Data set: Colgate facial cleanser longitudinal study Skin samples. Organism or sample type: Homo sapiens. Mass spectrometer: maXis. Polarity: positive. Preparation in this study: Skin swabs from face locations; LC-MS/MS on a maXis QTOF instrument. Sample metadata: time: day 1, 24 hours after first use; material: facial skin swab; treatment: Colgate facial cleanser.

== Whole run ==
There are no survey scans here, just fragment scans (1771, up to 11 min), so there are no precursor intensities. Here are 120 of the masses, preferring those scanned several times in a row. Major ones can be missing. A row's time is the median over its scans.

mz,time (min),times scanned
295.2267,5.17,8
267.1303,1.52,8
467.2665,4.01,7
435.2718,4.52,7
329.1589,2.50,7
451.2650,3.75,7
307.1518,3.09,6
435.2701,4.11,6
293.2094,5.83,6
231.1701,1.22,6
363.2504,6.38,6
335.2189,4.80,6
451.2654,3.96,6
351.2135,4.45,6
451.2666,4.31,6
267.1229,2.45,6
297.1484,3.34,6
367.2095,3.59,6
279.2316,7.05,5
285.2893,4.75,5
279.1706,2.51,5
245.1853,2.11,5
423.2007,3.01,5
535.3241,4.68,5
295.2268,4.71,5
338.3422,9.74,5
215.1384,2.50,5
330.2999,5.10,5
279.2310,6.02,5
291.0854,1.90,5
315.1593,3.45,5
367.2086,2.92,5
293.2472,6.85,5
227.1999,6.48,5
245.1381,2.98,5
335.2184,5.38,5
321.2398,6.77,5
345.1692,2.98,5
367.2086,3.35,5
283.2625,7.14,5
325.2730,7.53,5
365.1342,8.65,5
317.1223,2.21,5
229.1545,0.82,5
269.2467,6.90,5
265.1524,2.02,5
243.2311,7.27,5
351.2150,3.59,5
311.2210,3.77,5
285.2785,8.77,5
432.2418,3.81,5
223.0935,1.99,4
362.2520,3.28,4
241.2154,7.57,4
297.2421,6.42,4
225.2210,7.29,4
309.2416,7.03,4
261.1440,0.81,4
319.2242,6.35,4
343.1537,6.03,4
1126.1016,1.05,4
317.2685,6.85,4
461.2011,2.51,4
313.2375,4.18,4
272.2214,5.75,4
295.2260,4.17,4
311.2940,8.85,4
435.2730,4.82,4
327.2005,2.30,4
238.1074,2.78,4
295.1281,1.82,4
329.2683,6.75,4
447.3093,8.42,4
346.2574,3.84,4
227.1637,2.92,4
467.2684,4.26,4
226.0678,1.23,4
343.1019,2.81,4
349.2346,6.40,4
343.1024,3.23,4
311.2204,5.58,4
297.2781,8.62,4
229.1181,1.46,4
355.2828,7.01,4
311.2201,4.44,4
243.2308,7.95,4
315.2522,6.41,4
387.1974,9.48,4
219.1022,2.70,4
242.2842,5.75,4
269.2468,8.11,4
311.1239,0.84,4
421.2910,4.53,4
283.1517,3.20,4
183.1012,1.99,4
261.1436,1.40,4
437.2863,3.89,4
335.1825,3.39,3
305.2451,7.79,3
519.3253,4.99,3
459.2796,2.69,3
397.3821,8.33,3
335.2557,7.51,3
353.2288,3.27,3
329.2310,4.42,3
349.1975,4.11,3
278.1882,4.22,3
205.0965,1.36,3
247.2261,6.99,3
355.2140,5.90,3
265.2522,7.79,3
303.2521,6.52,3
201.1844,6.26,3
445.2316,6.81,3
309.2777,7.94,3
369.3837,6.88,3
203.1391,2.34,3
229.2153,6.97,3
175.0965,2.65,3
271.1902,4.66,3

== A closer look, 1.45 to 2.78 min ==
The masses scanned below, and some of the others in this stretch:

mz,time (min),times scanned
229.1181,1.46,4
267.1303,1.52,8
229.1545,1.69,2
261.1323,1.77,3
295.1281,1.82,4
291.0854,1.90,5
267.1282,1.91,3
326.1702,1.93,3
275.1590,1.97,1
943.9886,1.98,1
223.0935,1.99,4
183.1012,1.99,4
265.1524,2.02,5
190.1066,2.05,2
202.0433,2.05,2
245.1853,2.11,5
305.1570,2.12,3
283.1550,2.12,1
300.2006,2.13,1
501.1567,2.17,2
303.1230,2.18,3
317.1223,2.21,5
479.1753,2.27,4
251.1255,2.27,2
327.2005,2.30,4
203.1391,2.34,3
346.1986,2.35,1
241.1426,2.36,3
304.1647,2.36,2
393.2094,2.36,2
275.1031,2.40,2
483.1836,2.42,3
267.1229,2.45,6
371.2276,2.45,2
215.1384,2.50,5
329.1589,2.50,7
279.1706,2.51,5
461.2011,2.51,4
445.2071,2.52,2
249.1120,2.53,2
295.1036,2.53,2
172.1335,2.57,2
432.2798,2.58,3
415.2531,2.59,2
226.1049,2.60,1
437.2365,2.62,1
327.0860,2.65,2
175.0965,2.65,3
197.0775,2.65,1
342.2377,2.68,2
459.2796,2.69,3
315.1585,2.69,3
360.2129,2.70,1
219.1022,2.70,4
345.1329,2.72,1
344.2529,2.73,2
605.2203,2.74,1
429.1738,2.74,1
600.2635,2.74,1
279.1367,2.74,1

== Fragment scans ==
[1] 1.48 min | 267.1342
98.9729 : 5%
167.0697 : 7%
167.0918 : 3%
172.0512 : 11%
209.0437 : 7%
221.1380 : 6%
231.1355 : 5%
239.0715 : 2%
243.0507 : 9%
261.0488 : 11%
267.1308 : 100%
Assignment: Ion formula probably C13H19N2O4+. This scan alone may not settle the call.

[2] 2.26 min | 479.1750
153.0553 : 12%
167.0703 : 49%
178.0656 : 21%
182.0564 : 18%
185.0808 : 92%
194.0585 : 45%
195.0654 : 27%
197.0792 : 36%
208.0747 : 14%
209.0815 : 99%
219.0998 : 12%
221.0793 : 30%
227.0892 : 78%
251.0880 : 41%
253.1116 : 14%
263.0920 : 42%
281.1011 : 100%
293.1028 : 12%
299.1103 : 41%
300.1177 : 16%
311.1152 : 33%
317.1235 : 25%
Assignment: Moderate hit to Kelampayoside A, COc1cc(OC2OC(COC3OCC(O)(CO)C3O)C(O)C(O)C2O)cc(OC)c1OC; C20H30O13 as [M+H]+. The formula is firmer than the structure. Could also be 2-[(3,4,5-trihydroxyoxan-2-yl)oxymethyl]-6-(3,4,5-trimethoxyphenoxy)oxane-3,4,5-triol (COc1cc(OC2OC(COC3OCC(O)C(O)C3O)C(O)C(O)C2O)cc(OC)c1OC). Belongs to Organic oxygen compounds / Organooxygen compounds.
Annotated peaks: 299.1103 C14H19O7+; 281.1011 C14H17O6+; 263.0920 C14H15O5+; 227.0892 C11H15O5+; 221.0793 C12H13O4+; 219.0998 C13H15O3+; 209.0815 C11H13O4+; 197.0792 C10H13O4+; 195.0654 C10H11O4+; 185.0808 C9H13O4+; 167.0703 C9H11O3+; 153.0553 C8H9O3+

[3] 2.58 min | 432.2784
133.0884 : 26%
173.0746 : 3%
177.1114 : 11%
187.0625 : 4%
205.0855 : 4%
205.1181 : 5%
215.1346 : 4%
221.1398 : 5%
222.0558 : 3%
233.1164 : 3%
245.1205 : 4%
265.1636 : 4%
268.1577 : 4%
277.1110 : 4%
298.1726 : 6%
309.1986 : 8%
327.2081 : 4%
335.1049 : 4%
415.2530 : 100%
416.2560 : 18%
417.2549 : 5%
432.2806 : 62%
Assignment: Ion formula C18H42NO10+; adduct and structure open. Likely class: Organooxygen compounds.
Annotated peaks: 432.2806 C18H42NO10+ (precursor); 415.2530 C18H39O10+ (loss of NH3); 177.1114 C8H17O4+

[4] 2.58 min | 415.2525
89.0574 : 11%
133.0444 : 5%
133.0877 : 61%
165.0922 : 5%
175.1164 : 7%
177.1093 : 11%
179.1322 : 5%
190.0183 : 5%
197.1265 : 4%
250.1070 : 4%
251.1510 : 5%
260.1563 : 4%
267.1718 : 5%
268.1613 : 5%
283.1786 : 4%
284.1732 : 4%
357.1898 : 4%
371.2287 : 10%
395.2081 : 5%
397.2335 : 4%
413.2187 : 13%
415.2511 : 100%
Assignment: Ion formula C18H39O10+; adduct and structure open.

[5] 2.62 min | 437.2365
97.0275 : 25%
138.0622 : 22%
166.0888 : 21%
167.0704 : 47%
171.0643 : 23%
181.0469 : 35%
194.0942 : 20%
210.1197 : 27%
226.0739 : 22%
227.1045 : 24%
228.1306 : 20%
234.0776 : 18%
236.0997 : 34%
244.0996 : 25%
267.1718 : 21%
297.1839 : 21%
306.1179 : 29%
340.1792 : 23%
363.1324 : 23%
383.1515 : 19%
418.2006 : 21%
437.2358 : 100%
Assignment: Ion formula probably C18H38NaO10+. This ion alone may not settle the call.

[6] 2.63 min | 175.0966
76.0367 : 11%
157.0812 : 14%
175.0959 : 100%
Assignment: Ion formula C8H15O4+; adduct and structure open. This scan alone may not settle the call.

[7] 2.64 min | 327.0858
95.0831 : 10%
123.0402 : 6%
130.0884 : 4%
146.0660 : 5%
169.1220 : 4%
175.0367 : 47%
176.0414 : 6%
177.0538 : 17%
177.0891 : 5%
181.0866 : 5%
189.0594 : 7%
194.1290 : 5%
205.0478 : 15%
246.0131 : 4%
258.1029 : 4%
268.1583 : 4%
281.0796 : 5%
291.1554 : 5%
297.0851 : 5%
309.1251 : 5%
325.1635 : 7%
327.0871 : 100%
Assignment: Ion formula C18H15O6+; adduct and structure open.

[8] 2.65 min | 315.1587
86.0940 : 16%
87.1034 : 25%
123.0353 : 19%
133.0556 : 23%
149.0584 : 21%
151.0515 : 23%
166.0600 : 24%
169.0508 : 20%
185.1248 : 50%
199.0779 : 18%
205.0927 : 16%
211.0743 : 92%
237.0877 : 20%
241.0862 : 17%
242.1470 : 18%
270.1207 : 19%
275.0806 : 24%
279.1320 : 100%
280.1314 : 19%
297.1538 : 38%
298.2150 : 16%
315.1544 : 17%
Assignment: Likely formula C19H22O4 ([M+H]+, ion C19H23O4+). Some main peaks are unassigned, so the spectrum may be mixed.

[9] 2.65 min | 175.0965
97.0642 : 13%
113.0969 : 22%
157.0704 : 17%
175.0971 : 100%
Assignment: Likely formula C8H14O4 ([M+H]+, ion C8H15O4+).
Annotated peaks: 175.0971 C8H15O4+ (precursor); 113.0969 C7H13O+ (loss of CH2O3); 97.0642 C6H9O+ (loss of C2H6O3)
Structure candidates for C8H14O4 [M+H]+, most likely first: 4-(methoxymethyl)-5-propyl-1,3-dioxolan-2-one, CCCC1OC(=O)OC1COC (0.15); carboxy heptanoate, CCCCCCC(=O)OC(=O)O (0.04); 4-(1-hydroxyethyl)-5-propyl-1,3-dioxolan-2-one, CCCC1OC(=O)OC1C(C)O (0.03); not listed (0.78)

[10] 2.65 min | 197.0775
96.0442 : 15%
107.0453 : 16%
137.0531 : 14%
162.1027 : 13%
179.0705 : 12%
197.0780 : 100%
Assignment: Appears at about the same time as scan 9, and together they fit one molecule, C8H14O4, as [M+H]+ there and [M+Na]+ here. So this ion is probably C8H14NaO4+.

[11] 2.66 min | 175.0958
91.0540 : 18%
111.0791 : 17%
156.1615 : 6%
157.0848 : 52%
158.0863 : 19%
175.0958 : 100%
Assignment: [M+H]+ of C8H14O4; a weak lead is Suberic acid, O=C(O)CCCCCCC(=O)O or something close to it.
Annotated peaks: 175.0958 C8H15O4+ (precursor); 157.0848 C8H13O3+ (loss of H2O); 111.0791 C7H11O+ (loss of CH2O2 + H2O); 91.0540 C7H7+
Structure candidates for C8H14O4 [M+H]+, most likely first: Suberic acid, O=C(O)CCCCCCC(=O)O (0.47); not listed (0.53)

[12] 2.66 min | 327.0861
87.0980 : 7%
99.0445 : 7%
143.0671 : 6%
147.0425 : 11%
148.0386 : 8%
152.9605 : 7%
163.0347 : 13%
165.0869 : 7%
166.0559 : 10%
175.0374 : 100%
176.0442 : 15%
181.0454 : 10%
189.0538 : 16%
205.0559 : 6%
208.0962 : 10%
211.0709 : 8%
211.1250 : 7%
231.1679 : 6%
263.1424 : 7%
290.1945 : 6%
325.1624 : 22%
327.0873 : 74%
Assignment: Ion formula probably C18H15O6+.
Annotated peaks: 327.0873 C18H15O6+ (precursor); 189.0538 C11H9O3+; 175.0374 C10H7O3+; 147.0425 C9H7O2+; 99.0445 C5H7O2+

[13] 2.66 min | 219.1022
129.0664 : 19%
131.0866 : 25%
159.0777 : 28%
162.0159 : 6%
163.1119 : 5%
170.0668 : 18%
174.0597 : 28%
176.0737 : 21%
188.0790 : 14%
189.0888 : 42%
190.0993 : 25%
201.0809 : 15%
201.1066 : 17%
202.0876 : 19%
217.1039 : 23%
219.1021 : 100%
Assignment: Ion formula C13H15O3+; adduct and structure open. This scan alone may not settle the call.

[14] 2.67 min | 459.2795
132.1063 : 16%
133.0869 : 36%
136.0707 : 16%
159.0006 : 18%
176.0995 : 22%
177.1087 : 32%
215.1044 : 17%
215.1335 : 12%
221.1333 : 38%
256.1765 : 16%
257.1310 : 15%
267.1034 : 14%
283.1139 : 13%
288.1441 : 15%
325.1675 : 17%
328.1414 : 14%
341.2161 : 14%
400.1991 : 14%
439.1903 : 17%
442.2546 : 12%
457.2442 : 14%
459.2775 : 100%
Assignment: Ion formula C20H43O11+; adduct and structure open. This scan alone may not settle the call.

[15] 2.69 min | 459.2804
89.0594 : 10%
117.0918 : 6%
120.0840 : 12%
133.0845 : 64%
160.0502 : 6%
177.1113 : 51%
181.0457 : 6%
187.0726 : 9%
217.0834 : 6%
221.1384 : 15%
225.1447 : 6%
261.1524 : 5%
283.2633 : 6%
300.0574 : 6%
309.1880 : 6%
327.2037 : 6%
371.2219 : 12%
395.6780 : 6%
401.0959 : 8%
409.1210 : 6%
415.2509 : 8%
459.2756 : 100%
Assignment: Likely decaethylene glycol, OCCOCCOCCOCCOCCOCCOCCOCCOCCOCCO (C20H42O11, [M+H]+). Likely class: Organooxygen compounds.
Annotated peaks: 459.2756 C20H43O11+ (precursor); 415.2509 C18H39O10+ (loss of C2H4O); 309.1880 C14H29O7+; 283.2633 C18H35O2+; 221.1384 C10H21O5+; 177.1113 C8H17O4+; 133.0845 C6H13O3+; 117.0918 C6H13O2+; 89.0594 C4H9O2+
Structure candidates for C20H42O11 [M+H]+, most likely first: decaethylene glycol, OCCOCCOCCOCCOCCOCCOCCOCCOCCOCCO (0.83); not listed (0.17)

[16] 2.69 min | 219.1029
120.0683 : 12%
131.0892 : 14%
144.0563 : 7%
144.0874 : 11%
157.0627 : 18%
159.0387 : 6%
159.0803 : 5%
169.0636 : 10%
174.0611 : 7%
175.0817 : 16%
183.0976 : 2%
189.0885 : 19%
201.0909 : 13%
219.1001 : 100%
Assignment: Ion formula probably C13H15O3+.

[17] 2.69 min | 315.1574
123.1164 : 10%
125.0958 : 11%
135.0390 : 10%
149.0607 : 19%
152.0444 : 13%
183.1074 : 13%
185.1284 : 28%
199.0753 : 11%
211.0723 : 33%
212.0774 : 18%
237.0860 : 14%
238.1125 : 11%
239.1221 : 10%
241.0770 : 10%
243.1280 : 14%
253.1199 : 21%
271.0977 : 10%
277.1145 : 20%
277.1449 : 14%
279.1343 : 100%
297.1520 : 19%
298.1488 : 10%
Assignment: Ion formula probably C19H23O4+. Some main peaks are unassigned, so the spectrum may be mixed.

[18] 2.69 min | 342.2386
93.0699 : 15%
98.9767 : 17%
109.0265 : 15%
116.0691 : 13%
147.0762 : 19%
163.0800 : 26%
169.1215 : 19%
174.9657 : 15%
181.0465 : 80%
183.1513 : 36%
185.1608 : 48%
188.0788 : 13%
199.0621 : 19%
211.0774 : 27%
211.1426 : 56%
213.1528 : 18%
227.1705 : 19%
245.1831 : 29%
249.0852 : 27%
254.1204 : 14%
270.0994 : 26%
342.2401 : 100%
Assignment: Ion formula probably C17H32N3O4+. This scan alone may not settle the call.

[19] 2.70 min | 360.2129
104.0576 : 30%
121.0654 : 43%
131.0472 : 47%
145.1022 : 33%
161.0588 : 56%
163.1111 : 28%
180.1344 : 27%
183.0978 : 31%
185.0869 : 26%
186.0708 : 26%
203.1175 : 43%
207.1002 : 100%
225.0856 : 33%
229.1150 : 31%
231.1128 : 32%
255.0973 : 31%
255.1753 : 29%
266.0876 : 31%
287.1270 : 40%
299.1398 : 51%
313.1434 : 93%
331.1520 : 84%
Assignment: Ion formula probably C16H30N3O6+. This spectrum alone may not be enough to confirm it. Some main peaks are unassigned, so the spectrum may be mixed.

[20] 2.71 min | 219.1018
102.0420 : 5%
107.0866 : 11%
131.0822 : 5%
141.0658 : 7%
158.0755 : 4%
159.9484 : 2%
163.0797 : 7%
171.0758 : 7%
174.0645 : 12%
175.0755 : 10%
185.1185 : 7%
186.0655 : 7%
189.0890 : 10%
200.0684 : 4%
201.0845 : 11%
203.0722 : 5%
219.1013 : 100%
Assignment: Ion formula C13H15O3+; adduct and structure open. This scan alone may not settle the call.

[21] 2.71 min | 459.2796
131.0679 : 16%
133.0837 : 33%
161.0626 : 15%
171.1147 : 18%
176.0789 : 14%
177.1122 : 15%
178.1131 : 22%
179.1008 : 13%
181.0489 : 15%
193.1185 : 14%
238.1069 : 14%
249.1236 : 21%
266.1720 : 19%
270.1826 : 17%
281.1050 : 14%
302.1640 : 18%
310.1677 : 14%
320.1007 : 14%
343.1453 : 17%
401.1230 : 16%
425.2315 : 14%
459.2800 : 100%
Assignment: Ion formula C20H43O11+; adduct and structure open. This scan alone may not settle the call. Some main peaks are unassigned, so the spectrum may be mixed.

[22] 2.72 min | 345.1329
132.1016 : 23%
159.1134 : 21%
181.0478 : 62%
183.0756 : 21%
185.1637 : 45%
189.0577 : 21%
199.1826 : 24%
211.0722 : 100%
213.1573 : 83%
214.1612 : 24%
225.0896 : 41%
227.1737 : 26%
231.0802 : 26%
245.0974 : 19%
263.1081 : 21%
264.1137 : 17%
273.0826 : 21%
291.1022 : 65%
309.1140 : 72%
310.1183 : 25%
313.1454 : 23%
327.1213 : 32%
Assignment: Likely formula C19H20O6 ([M+H]+, ion C19H21O6+). Some main peaks are unassigned, so the spectrum may be mixed.

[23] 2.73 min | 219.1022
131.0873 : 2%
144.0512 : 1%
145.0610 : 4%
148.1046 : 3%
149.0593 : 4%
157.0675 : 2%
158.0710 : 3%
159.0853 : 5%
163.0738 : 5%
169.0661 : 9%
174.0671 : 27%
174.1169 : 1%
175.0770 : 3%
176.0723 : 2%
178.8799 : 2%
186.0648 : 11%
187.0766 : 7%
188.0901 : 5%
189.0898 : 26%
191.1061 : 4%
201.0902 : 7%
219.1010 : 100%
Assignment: Likely formula C13H14O3 ([M+H]+, ion C13H15O3+).
Annotated peaks: 219.1010 C13H15O3+ (precursor); 201.0902 C13H13O2+ (loss of H2O); 191.1061 C12H15O2+ (loss of CO); 189.0898 C12H13O2+ (loss of CH2O); 163.0738 C10H11O2+ (loss of C3H4O); 149.0593 C9H9O2+ (loss of C4H6O)
Structure candidates for C13H16O4 [M+H-H2O]+, most likely first: CC(=O)c1ccc2c(c1)C(O)C(C(C)(C)O)O2 (0.18); not listed (0.82)

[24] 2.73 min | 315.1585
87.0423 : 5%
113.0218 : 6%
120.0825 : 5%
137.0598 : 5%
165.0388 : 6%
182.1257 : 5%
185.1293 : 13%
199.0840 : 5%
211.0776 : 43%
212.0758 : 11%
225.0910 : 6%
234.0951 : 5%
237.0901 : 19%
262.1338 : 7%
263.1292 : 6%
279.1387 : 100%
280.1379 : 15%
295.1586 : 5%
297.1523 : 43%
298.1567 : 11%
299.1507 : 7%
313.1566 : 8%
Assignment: Likely formula C19H22O4 ([M+H]+, ion C19H23O4+).

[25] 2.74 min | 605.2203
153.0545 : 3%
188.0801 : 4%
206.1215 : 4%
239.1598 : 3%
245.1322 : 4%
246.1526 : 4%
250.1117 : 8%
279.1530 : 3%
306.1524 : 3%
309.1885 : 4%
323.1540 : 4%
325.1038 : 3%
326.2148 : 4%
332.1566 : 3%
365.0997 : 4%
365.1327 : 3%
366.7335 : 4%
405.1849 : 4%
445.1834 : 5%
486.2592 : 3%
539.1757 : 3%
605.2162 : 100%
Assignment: Ion formula probably C28H38NaO13+. This scan alone may not settle the call.

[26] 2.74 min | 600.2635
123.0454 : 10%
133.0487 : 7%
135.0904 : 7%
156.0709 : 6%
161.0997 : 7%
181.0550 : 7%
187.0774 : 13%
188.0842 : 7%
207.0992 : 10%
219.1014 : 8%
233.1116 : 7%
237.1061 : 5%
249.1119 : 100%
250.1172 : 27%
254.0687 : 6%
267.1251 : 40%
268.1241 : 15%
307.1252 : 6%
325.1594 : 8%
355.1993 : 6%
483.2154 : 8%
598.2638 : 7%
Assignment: Ion formula C28H42NO13+; adduct and structure open. Likely class: Lignan glycosides.
Annotated peaks: 325.1594 C24H21O+; 249.1119 C14H17O4+; 219.1014 C13H15O3+; 207.0992 C12H15O3+; 133.0487 C5H9O4+

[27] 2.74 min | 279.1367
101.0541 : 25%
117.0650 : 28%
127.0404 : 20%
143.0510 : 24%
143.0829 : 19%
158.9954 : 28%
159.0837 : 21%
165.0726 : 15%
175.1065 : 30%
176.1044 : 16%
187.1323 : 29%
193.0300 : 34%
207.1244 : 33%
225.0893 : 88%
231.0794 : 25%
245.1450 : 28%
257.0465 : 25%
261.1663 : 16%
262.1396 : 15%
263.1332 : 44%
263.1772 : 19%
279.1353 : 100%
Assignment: Ion formula probably C19H19O2+. This scan alone may not settle the call. Some main peaks are unassigned, so the spectrum may be mixed.

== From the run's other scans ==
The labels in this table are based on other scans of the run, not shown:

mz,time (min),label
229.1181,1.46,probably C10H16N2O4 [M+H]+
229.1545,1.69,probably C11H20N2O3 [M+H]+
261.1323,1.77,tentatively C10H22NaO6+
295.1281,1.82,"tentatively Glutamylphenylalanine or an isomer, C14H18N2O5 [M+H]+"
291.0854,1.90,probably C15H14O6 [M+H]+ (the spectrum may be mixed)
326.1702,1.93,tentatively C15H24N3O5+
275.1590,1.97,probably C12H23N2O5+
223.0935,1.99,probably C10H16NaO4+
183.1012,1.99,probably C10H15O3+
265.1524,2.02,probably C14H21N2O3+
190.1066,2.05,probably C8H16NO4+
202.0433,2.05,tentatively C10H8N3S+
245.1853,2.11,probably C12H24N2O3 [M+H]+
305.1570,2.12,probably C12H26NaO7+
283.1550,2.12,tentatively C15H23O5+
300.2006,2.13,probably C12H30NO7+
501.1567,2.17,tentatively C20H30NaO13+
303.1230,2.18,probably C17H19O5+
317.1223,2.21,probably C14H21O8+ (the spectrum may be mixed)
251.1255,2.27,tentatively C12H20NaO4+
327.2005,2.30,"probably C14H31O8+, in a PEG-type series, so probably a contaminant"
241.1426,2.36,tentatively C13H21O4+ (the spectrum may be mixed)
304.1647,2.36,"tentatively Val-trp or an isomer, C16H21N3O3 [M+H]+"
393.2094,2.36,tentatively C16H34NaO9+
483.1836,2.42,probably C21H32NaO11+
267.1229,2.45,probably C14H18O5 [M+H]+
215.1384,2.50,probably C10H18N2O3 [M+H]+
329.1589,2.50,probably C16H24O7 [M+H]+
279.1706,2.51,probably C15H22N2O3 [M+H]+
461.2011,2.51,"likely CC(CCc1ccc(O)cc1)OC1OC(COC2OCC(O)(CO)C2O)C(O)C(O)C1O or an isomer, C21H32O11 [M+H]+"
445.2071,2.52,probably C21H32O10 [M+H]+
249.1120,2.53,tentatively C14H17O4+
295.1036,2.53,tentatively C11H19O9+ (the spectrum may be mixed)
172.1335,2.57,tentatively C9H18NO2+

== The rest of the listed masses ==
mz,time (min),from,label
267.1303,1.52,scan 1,tentatively C13H19N2O4+
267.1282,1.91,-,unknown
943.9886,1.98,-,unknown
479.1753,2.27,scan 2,"tentatively Kelampayoside A or an isomer, C20H30O13 [M+H]+"
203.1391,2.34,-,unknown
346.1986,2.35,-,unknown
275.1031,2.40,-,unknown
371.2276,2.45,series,"probably a PEG-type polymer or detergent, one of a series with steps of C2H4O"
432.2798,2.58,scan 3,C18H42NO10+
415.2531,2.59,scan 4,"probably C18H39O10+, in a PEG-type series, so probably a contaminant"
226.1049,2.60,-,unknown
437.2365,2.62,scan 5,tentatively C18H38NaO10+
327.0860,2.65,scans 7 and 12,probably C18H15O6+
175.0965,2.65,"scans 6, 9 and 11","tentatively Suberic acid or an isomer, C8H14O4 [M+H]+"
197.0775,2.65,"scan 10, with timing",probably [M+Na]+ of the molecule that gives 175.0965 (tentatively Suberic acid or an isomer)
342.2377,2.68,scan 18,tentatively C17H32N3O4+
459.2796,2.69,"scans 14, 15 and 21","likely decaethylene glycol, C20H42O11 [M+H]+, usually a lab contaminant"
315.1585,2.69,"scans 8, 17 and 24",probably C19H22O4 [M+H]+ (the spectrum may be mixed)
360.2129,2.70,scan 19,tentatively C16H30N3O6+ (the spectrum may be mixed)
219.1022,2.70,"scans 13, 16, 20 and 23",probably C13H14O3 [M+H]+
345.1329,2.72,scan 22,probably C19H20O6 [M+H]+ (the spectrum may be mixed)
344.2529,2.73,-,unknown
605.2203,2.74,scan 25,tentatively C28H38NaO13+
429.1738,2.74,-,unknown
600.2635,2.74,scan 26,C28H42NO13+
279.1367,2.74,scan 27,tentatively C19H19O2+ (the spectrum may be mixed)

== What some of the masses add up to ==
- At 2.65 min, 2 masses probably come from one molecule, tentatively Suberic acid or an isomer (C8H14O4): 175.0965 [M+H]+ and 197.0775 [M+Na]+.